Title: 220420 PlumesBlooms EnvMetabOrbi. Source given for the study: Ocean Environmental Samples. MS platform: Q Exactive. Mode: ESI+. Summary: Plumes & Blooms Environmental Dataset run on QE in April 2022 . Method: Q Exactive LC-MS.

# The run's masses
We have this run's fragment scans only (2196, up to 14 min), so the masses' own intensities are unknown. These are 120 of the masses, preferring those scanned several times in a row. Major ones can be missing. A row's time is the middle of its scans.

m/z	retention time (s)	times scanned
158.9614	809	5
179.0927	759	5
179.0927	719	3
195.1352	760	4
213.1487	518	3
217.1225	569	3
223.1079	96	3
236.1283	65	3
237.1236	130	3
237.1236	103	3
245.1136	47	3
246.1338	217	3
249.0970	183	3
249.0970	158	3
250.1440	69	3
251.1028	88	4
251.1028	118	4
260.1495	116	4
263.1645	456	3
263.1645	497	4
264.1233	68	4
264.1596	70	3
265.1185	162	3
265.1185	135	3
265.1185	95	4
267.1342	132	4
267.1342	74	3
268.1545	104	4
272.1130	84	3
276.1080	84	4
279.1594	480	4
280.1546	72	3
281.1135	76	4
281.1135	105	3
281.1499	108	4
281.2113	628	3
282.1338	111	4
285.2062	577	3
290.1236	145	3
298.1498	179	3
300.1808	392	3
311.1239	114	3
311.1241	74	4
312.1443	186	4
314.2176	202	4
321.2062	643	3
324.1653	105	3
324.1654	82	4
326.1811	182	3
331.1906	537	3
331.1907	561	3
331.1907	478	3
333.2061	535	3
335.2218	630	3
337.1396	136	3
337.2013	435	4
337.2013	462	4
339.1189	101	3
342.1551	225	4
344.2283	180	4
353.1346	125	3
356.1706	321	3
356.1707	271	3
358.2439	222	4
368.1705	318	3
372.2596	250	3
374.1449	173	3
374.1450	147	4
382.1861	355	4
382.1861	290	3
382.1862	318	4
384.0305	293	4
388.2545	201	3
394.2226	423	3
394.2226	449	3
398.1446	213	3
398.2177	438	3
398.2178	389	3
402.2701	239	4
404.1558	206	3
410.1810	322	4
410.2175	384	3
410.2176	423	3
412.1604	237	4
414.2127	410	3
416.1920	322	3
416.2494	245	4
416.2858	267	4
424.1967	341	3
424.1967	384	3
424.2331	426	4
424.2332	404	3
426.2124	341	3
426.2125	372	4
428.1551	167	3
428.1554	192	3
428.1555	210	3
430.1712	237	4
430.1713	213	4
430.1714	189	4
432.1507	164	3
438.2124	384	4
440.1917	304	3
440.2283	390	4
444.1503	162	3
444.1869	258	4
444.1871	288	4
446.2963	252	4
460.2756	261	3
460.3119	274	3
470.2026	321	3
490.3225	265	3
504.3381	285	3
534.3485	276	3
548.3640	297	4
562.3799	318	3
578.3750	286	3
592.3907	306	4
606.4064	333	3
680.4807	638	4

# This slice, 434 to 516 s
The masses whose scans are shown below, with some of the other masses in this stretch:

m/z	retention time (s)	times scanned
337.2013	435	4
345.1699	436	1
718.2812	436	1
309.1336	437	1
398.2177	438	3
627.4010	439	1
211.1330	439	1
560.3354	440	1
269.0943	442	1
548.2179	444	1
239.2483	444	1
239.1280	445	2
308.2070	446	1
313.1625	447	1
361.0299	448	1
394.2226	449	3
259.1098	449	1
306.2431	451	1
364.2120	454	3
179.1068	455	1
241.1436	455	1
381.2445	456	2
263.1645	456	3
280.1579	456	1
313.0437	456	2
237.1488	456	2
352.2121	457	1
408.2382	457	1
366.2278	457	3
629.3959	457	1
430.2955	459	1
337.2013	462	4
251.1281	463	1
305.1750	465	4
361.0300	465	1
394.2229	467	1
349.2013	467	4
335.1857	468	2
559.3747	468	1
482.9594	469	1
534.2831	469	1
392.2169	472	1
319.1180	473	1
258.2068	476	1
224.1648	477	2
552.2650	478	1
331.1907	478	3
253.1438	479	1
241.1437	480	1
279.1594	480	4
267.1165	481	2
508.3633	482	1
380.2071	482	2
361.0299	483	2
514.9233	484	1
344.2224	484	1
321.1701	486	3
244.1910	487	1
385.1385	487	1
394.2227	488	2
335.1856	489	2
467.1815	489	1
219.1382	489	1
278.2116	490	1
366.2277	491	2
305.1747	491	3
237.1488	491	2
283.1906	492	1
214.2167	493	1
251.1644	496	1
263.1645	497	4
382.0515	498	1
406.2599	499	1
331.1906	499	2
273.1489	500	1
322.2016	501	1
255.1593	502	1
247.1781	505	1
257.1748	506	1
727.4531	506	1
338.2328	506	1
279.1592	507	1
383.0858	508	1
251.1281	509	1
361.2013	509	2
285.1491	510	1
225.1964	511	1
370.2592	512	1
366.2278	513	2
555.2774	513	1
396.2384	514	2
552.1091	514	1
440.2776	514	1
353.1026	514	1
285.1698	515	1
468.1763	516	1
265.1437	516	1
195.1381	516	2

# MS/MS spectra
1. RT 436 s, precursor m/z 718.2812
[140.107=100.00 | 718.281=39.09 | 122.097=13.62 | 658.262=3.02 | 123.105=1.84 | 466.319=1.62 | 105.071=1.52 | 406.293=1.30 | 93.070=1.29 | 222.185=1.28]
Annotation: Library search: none. No confident formula. Small ions: 140.107 C8H14NO+, 122.097 C8H12N+.

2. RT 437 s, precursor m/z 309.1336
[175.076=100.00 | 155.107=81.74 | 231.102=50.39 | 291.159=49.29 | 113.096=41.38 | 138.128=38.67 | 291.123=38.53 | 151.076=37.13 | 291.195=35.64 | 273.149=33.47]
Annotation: Likely formula C16H20O6 ([M+H]+, ion C16H21O6+).
Fragment ions: m/z 113.096 C7H13O+; m/z 151.076 C9H11O2+; m/z 155.107 C9H15O2+; m/z 175.076 C11H11O2+; m/z 231.102 C14H15O3+; m/z 291.123 C16H19O5+

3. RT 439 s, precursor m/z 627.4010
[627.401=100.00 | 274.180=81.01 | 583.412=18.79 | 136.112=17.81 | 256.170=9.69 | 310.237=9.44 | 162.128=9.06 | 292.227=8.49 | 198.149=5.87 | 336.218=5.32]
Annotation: Likely formula C36H54N2O7 ([M+H]+, ion C36H55N2O7+).
Fragment ions: m/z 136.112 C9H14N+; m/z 162.128 C11H16N+; m/z 198.149 C11H20NO2+; m/z 256.170 C17H22NO+; m/z 274.180 C17H24NO2+; m/z 292.227 C18H30NO2+; m/z 336.218 C19H30NO4+; m/z 583.412 C35H55N2O5+; m/z 627.401 C36H55N2O7+ (precursor)

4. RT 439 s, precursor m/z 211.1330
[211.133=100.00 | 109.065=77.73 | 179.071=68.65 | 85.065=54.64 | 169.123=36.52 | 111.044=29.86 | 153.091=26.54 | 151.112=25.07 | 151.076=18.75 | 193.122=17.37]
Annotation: Likely formula C12H18O3 ([M+H]+, ion C12H19O3+).
Fragment ions: m/z 85.065 C5H9O+; m/z 109.065 C7H9O+; m/z 111.044 C6H7O2+; m/z 151.076 C9H11O2+; m/z 151.112 C10H15O+; m/z 153.091 C9H13O2+; m/z 169.123 C10H17O2+; m/z 193.122 C12H17O2+; m/z 211.133 C12H19O3+ (precursor)

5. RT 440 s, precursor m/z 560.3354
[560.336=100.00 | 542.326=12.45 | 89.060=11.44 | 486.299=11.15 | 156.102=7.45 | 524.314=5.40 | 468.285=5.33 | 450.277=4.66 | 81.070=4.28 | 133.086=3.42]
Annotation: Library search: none. Formula candidates: C28H51NO8P+ 0.86. Top candidate: [M+H]+ of C28H50NO8P. If C28H51NO8P+: fragment formulas: 542.326 C28H49NO7P+, 524.314 C28H47NO6P+, 486.299 C25H45NO6P+, 450.277 C25H41NO4P+, 156.102 C8H14NO2+, 81.070 C6H9+. Precursor loses H2O to 542.326, 2 H2O to 524.314.

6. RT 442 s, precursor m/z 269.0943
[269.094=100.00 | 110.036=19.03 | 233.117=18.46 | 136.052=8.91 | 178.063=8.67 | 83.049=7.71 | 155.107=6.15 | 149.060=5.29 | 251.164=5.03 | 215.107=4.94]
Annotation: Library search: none. Formula candidates: C14H18ClO3+ 0.21. Precursor loses HCl to 233.117. Small ions: 155.107 C9H15O2+, 83.049 C5H7O+.

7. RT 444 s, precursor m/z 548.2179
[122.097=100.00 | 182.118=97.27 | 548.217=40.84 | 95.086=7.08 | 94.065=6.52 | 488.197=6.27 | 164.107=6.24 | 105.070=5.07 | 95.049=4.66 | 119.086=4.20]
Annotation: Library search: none. Formula candidates: C20H38NO16+ 0.49; C24H40NO9P2+ 0.38; C33H30N3O5+ 0.09. Small ions: 164.107 C10H14NO+, 122.097 C8H12N+, 105.070 C8H9+, 95.086 C7H11+, 94.065 C6H8N+.

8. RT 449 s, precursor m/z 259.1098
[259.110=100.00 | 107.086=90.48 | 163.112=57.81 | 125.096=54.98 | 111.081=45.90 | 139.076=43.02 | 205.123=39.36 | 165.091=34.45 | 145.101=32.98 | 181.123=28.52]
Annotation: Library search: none. Formula candidates: C12H20O4P+ 0.75; C13H20ClO3+ 0.18. If C12H20O4P+: assigned product ions: 163.112 C11H15O+, 145.101 C11H13+, 125.096 C8H13O+, 111.081 C7H11O+, 107.086 C8H11+.

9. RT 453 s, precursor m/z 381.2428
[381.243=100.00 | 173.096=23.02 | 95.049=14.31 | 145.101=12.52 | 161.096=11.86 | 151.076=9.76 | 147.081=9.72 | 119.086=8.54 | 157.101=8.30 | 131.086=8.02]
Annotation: Ion formula C25H33O3+; adduct and structure open.
Fragment ions: m/z 95.049 C6H7O+; m/z 119.086 C9H11+; m/z 131.086 C10H11+; m/z 145.101 C11H13+; m/z 147.081 C10H11O+; m/z 151.076 C9H11O2+; m/z 157.101 C12H13+; m/z 161.096 C11H13O+; m/z 173.096 C12H13O+; m/z 381.243 C25H33O3+ (precursor)

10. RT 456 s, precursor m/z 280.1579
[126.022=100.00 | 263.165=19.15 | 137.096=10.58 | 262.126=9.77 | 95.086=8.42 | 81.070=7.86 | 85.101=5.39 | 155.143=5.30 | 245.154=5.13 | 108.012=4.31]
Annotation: C12H25NO4S, [M+H]+: Tau-C10:0 or an isomer (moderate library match). CCCCCCCCCC(=O)NCCS(=O)(=O)O.
Fragment ions: m/z 81.070 C6H9+; m/z 85.101 C6H13+; m/z 95.086 C7H11+; m/z 108.012 C2H6NO2S+; m/z 126.022 C2H8NO3S+; m/z 155.143 C10H19O+

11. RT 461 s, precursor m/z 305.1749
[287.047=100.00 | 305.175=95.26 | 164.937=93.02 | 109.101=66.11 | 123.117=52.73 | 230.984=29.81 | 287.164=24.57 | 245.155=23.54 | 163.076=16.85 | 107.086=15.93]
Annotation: Ion formula C18H25O4+; adduct and structure open.
Fragment ions: m/z 107.086 C8H11+; m/z 109.101 C8H13+; m/z 123.117 C9H15+; m/z 163.076 C10H11O2+; m/z 245.155 C16H21O2+; m/z 287.164 C18H23O3+; m/z 305.175 C18H25O4+ (precursor)

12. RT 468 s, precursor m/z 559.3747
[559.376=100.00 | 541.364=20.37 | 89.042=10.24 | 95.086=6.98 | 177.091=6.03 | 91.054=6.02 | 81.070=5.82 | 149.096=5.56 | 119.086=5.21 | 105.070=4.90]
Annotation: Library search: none. No confident formula. Precursor loses H2O to 541.364. Small ions: 149.096 C10H13O+, 119.086 C9H11+, 105.070 C8H9+, 95.086 C7H11+, 91.054 C7H7+, 81.070 C6H9+. Possible markers: 91.054 (benzyl or tropylium).

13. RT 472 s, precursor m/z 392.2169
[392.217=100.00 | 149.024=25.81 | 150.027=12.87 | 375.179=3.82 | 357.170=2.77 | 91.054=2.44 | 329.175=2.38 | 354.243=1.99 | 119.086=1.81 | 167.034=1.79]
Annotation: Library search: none. No confident formula. Small ions: 119.086 C9H11+, 91.054 C7H7+.

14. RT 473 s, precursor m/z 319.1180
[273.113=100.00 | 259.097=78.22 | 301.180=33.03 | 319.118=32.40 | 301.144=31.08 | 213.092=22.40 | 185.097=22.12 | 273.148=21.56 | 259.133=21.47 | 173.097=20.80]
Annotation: Ion formula C17H19O6+; adduct and structure open.
Fragment ions: m/z 173.097 C12H13O+; m/z 185.097 C13H13O+; m/z 213.092 C14H13O2+; m/z 259.097 C15H15O4+; m/z 273.113 C16H17O4+; m/z 319.118 C17H19O6+ (precursor)

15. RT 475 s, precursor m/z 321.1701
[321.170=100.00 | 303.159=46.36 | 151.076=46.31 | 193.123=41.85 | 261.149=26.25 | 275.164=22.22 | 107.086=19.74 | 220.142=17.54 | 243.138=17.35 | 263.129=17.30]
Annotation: Likely formula C18H24O5 ([M+H]+, ion C18H25O5+).
Fragment ions: m/z 107.086 C8H11+; m/z 151.076 C9H11O2+; m/z 193.123 C12H17O2+; m/z 243.138 C16H19O2+; m/z 261.149 C16H21O3+; m/z 263.129 C15H19O4+; m/z 275.164 C17H23O3+; m/z 303.159 C18H23O4+; m/z 321.170 C18H25O5+ (precursor)

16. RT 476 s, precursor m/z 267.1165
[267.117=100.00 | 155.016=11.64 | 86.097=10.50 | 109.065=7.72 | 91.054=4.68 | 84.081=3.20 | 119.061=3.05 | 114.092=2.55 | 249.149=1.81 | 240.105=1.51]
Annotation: Likely formula C13H18N2O2S ([M+H]+, ion C13H19N2O2S+).
Ranked candidates for C13H18N2O2S [M+H]+: Cc1ccc(S(=O)(=O)N=CN2CCCCC2)cc1: 0.13; none of these: 0.87
Fragment ions: m/z 84.081 C5H10N+; m/z 86.097 C5H12N+; m/z 91.054 C7H7+; m/z 109.065 C7H9O+; m/z 114.092 C6H12NO+; m/z 119.061 C7H7N2+; m/z 155.016 C7H7O2S+; m/z 240.105 C12H18NO2S+; m/z 267.117 C13H19N2O2S+ (precursor)

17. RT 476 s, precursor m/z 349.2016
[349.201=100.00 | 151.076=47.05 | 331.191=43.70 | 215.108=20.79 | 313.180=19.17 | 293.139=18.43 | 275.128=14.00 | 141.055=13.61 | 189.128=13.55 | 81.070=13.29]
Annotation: Ion formula C20H29O5+; adduct and structure open.
Fragment ions: m/z 81.070 C6H9+; m/z 141.055 C7H9O3+; m/z 151.076 C9H11O2+; m/z 189.128 C13H17O+; m/z 215.108 C14H15O2+; m/z 275.128 C16H19O4+; m/z 293.139 C16H21O5+; m/z 313.180 C20H25O3+; m/z 331.191 C20H27O4+; m/z 349.201 C20H29O5+ (precursor)

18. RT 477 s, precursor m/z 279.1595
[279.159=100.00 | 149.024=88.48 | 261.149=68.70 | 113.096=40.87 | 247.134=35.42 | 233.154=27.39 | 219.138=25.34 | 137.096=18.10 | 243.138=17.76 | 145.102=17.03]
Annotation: Ion formula C16H23O4+; adduct and structure open.
Fragment ions: m/z 113.096 C7H13O+; m/z 137.096 C9H13O+; m/z 145.102 C11H13+; m/z 149.024 C8H5O3+; m/z 219.138 C14H19O2+; m/z 233.154 C15H21O2+; m/z 243.138 C16H19O2+; m/z 247.134 C15H19O3+; m/z 261.149 C16H21O3+; m/z 279.159 C16H23O4+ (precursor)

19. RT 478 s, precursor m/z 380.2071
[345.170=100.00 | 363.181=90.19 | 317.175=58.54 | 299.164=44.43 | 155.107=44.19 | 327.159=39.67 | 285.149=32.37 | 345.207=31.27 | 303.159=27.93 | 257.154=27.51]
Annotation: Likely formula C20H26O6 ([M+NH4]+, ion C20H30NO6+).
Fragment ions: m/z 155.107 C9H15O2+; m/z 257.154 C17H21O2+; m/z 285.149 C18H21O3+; m/z 299.164 C19H23O3+; m/z 303.159 C18H23O4+; m/z 317.175 C19H25O4+; m/z 327.159 C20H23O4+; m/z 345.170 C20H25O5+; m/z 363.181 C20H27O6+

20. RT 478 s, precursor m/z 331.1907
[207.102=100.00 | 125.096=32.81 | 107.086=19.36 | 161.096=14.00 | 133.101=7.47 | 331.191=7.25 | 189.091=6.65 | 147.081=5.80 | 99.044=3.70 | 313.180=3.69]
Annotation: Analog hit: Oxabolone cipionate | CC12CCC3C4CCC(=O)C(=O)C4CCC3C1CCC2OC(=O)CCC1CCCC1 | [M+H]+ | delta -84.0939 | -C6H12. Formula C20H26O4, [M+H]+. Treat the relationship as a lead only.
Fragment ions: m/z 99.044 C5H7O2+; m/z 107.086 C8H11+; m/z 125.096 C8H13O+; m/z 189.091 C12H13O2+; m/z 207.102 C12H15O3+; m/z 331.191 C20H27O4+ (precursor)

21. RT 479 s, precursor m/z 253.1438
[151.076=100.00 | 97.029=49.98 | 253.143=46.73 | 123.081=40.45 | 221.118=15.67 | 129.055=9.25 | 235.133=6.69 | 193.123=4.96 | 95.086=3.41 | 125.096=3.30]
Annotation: Likely formula C14H20O4 ([M+H]+, ion C14H21O4+).
Fragment ions: m/z 97.029 C5H5O2+; m/z 123.081 C8H11O+; m/z 129.055 C6H9O3+; m/z 151.076 C9H11O2+; m/z 193.123 C12H17O2+; m/z 221.118 C13H17O3+; m/z 235.133 C14H19O3+; m/z 253.143 C14H21O4+ (precursor)

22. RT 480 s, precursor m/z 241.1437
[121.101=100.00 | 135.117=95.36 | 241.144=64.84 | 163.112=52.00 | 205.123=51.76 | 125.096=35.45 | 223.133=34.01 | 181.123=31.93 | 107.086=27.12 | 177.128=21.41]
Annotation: Likely formula C13H20O4 ([M+H]+, ion C13H21O4+).
Fragment ions: m/z 107.086 C8H11+; m/z 121.101 C9H13+; m/z 125.096 C8H13O+; m/z 135.117 C10H15+; m/z 163.112 C11H15O+; m/z 177.128 C12H17O+; m/z 181.123 C11H17O2+; m/z 205.123 C13H17O2+; m/z 223.133 C13H19O3+; m/z 241.144 C13H21O4+ (precursor)

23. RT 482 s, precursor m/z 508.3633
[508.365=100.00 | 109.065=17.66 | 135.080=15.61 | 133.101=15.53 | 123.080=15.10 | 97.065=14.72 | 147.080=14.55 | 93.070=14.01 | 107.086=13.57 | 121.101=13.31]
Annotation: Best ion formula, uncertain: C29H50NO6+.
Fragment ions: m/z 93.070 C7H9+; m/z 97.065 C6H9O+; m/z 107.086 C8H11+; m/z 109.065 C7H9O+; m/z 121.101 C9H13+; m/z 123.080 C8H11O+; m/z 133.101 C10H13+; m/z 135.080 C9H11O+; m/z 147.080 C10H11O+; m/z 508.365 C29H50NO6+ (precursor)

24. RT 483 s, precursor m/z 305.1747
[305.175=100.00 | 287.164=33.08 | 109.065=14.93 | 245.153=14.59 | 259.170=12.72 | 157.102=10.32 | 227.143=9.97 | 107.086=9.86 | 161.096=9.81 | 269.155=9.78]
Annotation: Level 3: related to the [M+H]+ ion of parthenolide, C=C1C(=O)OC2C1CCC(C)=CCCC1(C)OC21, with +C3H4O (+56.0262 Da). That gives C18H24O4 ([M+H]+). The scaffold is a hypothesis.
Fragment ions: m/z 107.086 C8H11+; m/z 109.065 C7H9O+; m/z 157.102 C12H13+; m/z 161.096 C11H13O+; m/z 227.143 C16H19O+; m/z 245.153 C16H21O2+; m/z 259.170 C17H23O2+; m/z 269.155 C18H21O2+; m/z 287.164 C18H23O3+; m/z 305.175 C18H25O4+ (precursor)

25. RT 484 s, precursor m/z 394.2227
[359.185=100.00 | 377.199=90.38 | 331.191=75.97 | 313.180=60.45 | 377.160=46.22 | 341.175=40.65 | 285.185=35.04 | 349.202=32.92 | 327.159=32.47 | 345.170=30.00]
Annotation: Likely formula C21H28O6 ([M+NH4]+, ion C21H32NO6+).
Fragment ions: m/z 285.185 C19H25O2+; m/z 313.180 C20H25O3+; m/z 327.159 C20H23O4+; m/z 331.191 C20H27O4+; m/z 341.175 C21H25O4+; m/z 345.170 C20H25O5+; m/z 349.202 C20H29O5+; m/z 359.185 C21H27O5+

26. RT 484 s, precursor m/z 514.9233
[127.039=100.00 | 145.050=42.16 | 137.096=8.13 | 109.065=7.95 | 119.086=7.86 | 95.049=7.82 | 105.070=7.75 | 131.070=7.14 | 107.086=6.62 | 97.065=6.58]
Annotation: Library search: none. No confident formula. Small ions: 145.050 C6H9O4+, 137.096 C9H13O+, 131.070 C6H11O3+, 127.039 C6H7O3+, 119.086 C9H11+, 109.065 C7H9O+, 107.086 C8H11+, 105.070 C8H9+, 97.065 C6H9O+, 95.049 C6H7O+.

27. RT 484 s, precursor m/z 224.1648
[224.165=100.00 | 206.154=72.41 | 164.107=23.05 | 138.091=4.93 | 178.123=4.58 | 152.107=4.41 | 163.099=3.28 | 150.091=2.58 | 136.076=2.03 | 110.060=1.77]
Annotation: Likely formula C13H21NO2 ([M+H]+, ion C13H22NO2+).
Fragment ions: m/z 138.091 C8H12NO+; m/z 152.107 C9H14NO+; m/z 164.107 C10H14NO+; m/z 178.123 C11H16NO+; m/z 206.154 C13H20NO+; m/z 224.165 C13H22NO2+ (precursor)

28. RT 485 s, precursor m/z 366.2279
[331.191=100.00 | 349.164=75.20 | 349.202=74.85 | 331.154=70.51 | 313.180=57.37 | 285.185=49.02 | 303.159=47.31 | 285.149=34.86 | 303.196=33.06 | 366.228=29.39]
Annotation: Likely formula C20H28O5 ([M+NH4]+, ion C20H32NO5+).
Fragment ions: m/z 285.149 C18H21O3+; m/z 285.185 C19H25O2+; m/z 303.159 C18H23O4+; m/z 303.196 C19H27O3+; m/z 313.180 C20H25O3+; m/z 331.191 C20H27O4+; m/z 349.202 C20H29O5+; m/z 366.228 C20H32NO5+ (precursor)

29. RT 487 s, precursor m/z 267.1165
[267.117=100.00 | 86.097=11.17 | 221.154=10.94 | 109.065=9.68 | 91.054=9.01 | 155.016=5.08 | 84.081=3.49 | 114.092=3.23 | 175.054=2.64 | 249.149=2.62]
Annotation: Likely formula C13H18N2O2S ([M+H]+, ion C13H19N2O2S+).
Ranked candidates for C13H18N2O2S [M+H]+: Cc1ccc(S(=O)(=O)N=CN2CCCCC2)cc1: 0.13; none of these: 0.87
Fragment ions: m/z 84.081 C5H10N+; m/z 86.097 C5H12N+; m/z 91.054 C7H7+; m/z 109.065 C7H9O+; m/z 114.092 C6H12NO+; m/z 155.016 C7H7O2S+; m/z 175.054 C6H11N2O2S+; m/z 267.117 C13H19N2O2S+ (precursor)

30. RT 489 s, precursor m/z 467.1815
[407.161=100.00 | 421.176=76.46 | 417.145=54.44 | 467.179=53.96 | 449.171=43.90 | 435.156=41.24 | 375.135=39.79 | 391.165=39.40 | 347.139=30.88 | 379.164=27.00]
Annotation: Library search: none. Formula candidates: C21H33NaO8P+ 0.10. Precursor loses H2O to 449.171, CH4O to 435.156, CH2O2 to 421.176, C2H4O2 to 407.161.

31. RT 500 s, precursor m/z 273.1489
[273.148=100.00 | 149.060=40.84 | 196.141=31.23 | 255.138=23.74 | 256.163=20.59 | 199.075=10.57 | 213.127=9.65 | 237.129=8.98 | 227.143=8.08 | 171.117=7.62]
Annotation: Best ion formula, uncertain: C17H21O3+. Possibly formed in the source.
Fragment ions: m/z 149.060 C9H9O2+; m/z 171.117 C13H15+; m/z 199.075 C13H11O2+; m/z 227.143 C16H19O+; m/z 237.129 C17H17O+; m/z 255.138 C17H19O2+; m/z 273.148 C17H21O3+ (precursor)

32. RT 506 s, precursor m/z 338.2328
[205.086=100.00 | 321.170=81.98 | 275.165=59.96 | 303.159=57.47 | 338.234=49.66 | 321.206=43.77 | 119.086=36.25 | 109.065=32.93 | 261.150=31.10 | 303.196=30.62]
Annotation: Likely formula C19H28O4 ([M+NH4]+, ion C19H32NO4+).
Fragment ions: m/z 109.065 C7H9O+; m/z 119.086 C9H11+; m/z 275.165 C17H23O3+; m/z 303.196 C19H27O3+; m/z 321.206 C19H29O4+; m/z 338.234 C19H32NO4+ (precursor)

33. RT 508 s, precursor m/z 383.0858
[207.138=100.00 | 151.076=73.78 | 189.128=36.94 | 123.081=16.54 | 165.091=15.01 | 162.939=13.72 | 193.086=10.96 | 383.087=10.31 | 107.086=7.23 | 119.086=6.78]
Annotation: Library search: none. Formula candidates: C18H24BrO4+ 0.15. Small ions: 165.091 C10H13O2+, 151.076 C9H11O2+, 123.081 C8H11O+, 119.086 C9H11+, 107.086 C8H11+.

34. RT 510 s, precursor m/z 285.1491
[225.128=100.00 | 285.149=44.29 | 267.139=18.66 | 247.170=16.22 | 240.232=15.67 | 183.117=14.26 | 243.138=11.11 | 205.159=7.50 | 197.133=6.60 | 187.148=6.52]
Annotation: Ion formula C18H21O3+; adduct and structure open.
Fragment ions: m/z 183.117 C14H15+; m/z 187.148 C14H19+; m/z 197.133 C15H17+; m/z 225.128 C16H17O+; m/z 243.138 C16H19O2+; m/z 267.139 C18H19O2+; m/z 285.149 C18H21O3+ (precursor)

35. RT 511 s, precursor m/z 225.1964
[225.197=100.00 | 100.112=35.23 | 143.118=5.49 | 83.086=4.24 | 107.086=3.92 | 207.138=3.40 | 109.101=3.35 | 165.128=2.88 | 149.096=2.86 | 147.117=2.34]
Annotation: [M+H]+ of C13H24N2O, probably Dicyclohexylurea, O=C(NC1CCCCC1)NC1CCCCC1.
Ranked candidates for C13H24N2O [M+H]+: Dicyclohexylurea, O=C(NC1CCCCC1)NC1CCCCC1: 0.80; none of these: 0.20
Fragment ions: m/z 83.086 C6H11+ from *C1CCCCC1; m/z 100.112 C6H14N+ from *NC1CCCCC1; m/z 107.086 C8H11+; m/z 109.101 C8H13+; m/z 143.118 C7H15N2O+ from *NC(=O)NC1CCCCC1; m/z 147.117 C11H15+; m/z 165.128 C11H17O+; m/z 225.197 C13H25N2O+ (precursor)

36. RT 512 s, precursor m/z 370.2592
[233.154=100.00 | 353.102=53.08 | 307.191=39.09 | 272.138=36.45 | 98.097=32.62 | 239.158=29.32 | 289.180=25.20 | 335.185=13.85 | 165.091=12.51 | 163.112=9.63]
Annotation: Best ion formula, uncertain: C20H36NO5+. Much of the strong signal is not assigned to this ion.

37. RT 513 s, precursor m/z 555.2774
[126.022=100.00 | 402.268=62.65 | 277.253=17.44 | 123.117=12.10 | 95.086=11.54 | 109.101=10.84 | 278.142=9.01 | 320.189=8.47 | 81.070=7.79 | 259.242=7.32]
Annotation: Likely formula C24H46N2O8S2 ([M+H]+, ion C24H47N2O8S2+).
Fragment ions: m/z 81.070 C6H9+; m/z 95.086 C7H11+; m/z 109.101 C8H13+; m/z 123.117 C9H15+; m/z 126.022 C2H8NO3S+; m/z 259.242 C19H31+; m/z 277.253 C19H33O+; m/z 278.142 C12H24NO4S+; m/z 320.189 C15H30NO4S+; m/z 402.268 C21H40NO4S+

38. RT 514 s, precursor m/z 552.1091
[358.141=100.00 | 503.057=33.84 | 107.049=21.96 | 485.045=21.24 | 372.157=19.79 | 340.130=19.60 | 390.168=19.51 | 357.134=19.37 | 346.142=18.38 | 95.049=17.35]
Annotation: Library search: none. No confident formula. Small ions: 107.049 C7H7O+, 95.049 C6H7O+.

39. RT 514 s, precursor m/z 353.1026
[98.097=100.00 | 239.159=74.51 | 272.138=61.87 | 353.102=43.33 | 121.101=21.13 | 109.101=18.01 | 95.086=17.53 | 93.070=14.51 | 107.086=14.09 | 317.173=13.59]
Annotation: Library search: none. No confident formula. Small ions: 121.101 C9H13+, 109.101 C8H13+, 107.086 C8H11+, 98.097 C6H12N+, 95.086 C7H11+, 93.070 C7H9+.

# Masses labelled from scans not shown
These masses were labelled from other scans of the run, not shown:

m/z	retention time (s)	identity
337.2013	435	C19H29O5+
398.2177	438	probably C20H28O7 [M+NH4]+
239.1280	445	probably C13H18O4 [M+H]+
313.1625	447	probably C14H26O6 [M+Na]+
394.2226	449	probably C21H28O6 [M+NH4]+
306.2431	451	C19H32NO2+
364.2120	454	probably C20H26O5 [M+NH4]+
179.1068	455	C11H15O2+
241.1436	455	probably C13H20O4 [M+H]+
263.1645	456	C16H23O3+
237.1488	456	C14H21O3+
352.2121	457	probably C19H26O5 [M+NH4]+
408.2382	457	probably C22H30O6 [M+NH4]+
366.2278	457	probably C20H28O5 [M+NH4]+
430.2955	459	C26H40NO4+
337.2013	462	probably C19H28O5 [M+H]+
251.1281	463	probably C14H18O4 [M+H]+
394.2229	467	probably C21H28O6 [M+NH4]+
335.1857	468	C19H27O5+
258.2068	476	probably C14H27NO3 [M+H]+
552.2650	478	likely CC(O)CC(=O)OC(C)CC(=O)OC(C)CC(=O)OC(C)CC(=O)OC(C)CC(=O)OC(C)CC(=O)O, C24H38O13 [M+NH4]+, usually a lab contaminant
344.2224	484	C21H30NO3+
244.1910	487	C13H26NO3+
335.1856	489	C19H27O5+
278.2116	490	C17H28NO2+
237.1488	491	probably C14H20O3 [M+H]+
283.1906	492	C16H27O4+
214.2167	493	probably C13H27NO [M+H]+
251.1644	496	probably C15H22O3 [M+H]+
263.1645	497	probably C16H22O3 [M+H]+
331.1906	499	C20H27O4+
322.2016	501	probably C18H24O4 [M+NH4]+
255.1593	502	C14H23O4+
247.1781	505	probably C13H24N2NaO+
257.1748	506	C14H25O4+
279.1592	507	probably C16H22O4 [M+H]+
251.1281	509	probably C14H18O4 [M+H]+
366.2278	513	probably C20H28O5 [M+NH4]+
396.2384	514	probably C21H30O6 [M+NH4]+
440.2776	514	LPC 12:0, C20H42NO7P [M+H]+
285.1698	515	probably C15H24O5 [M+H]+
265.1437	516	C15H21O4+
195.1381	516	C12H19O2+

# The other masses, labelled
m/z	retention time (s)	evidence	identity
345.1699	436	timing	probably [M+H-2H2O]+ of the molecule that gives 398.2177 (C20H28O7)
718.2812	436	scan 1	unlabelled
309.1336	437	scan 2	probably C16H20O6 [M+H]+
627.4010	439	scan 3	probably C36H54N2O7 [M+H]+
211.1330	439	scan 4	probably C12H18O3 [M+H]+
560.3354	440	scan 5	unlabelled
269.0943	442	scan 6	unlabelled
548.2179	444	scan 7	unlabelled
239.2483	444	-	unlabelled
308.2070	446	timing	probably [M+NH4]+ of the molecule that gives 313.1625 (C14H26O6)
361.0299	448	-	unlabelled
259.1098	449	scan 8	unlabelled
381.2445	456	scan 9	C25H33O3+
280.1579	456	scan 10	tentatively Tau-C10:0 or an isomer, C12H25NO4S [M+H]+
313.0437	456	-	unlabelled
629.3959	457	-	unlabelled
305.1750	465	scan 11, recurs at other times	C18H25O4+ (perhaps background, or a peak's tail)
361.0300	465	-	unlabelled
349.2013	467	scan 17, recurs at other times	C20H29O5+ (perhaps background, or a peak's tail)
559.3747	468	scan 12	unlabelled
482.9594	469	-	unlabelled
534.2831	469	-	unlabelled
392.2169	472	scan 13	unlabelled
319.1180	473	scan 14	C17H19O6+
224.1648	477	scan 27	probably C13H21NO2 [M+H]+
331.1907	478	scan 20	probably C20H26O4 [M+H]+
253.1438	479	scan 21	probably C14H20O4 [M+H]+
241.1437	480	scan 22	probably C13H20O4 [M+H]+
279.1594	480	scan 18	C16H23O4+
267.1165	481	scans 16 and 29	probably C13H18N2O2S [M+H]+
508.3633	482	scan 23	tentatively C29H50NO6+
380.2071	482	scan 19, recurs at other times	probably C20H26O6 [M+NH4]+ (perhaps background, or a peak's tail)
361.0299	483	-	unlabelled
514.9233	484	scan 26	unlabelled
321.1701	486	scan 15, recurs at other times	probably C18H24O5 [M+H]+ (perhaps background, or a peak's tail)
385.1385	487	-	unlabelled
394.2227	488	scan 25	probably C21H28O6 [M+NH4]+
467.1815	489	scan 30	unlabelled
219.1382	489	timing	probably [M+H-H2O]+ of the molecule that gives 237.1488 (C14H20O3)
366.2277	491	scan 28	probably C20H28O5 [M+NH4]+
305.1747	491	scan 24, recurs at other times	probably C18H24O4 [M+H]+ (perhaps background, or a peak's tail)
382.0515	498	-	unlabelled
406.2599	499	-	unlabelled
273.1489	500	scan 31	tentatively C17H21O3+
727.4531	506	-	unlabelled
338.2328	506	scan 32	probably C19H28O4 [M+NH4]+
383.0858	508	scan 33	unlabelled
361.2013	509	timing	probably [M+H-H2O]+ of the molecule that gives 396.2384 (C21H30O6)
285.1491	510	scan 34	C18H21O3+
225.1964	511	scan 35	likely Dicyclohexylurea, C13H24N2O [M+H]+, usually a lab contaminant
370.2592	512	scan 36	tentatively C20H36NO5+ (the spectrum may be mixed)
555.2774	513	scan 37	probably C24H46N2O8S2 [M+H]+
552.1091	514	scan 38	unlabelled
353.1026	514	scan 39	unlabelled
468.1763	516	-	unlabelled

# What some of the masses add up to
- At 438 s, 2 masses probably come from one molecule, C20H28O7: 398.2177 [M+NH4]+ and 345.1699 [M+H-2H2O]+.
- At 447 s, 2 masses probably come from one molecule, C14H26O6: 313.1625 [M+Na]+ and 308.2070 [M+NH4]+.
- At 491 s, 2 masses probably come from one molecule, C14H20O3: 237.1488 [M+H]+ and 219.1382 [M+H-H2O]+.
- At 514 s, 2 masses probably come from one molecule, C21H30O6: 396.2384 [M+NH4]+ and 361.2013 [M+H-H2O]+.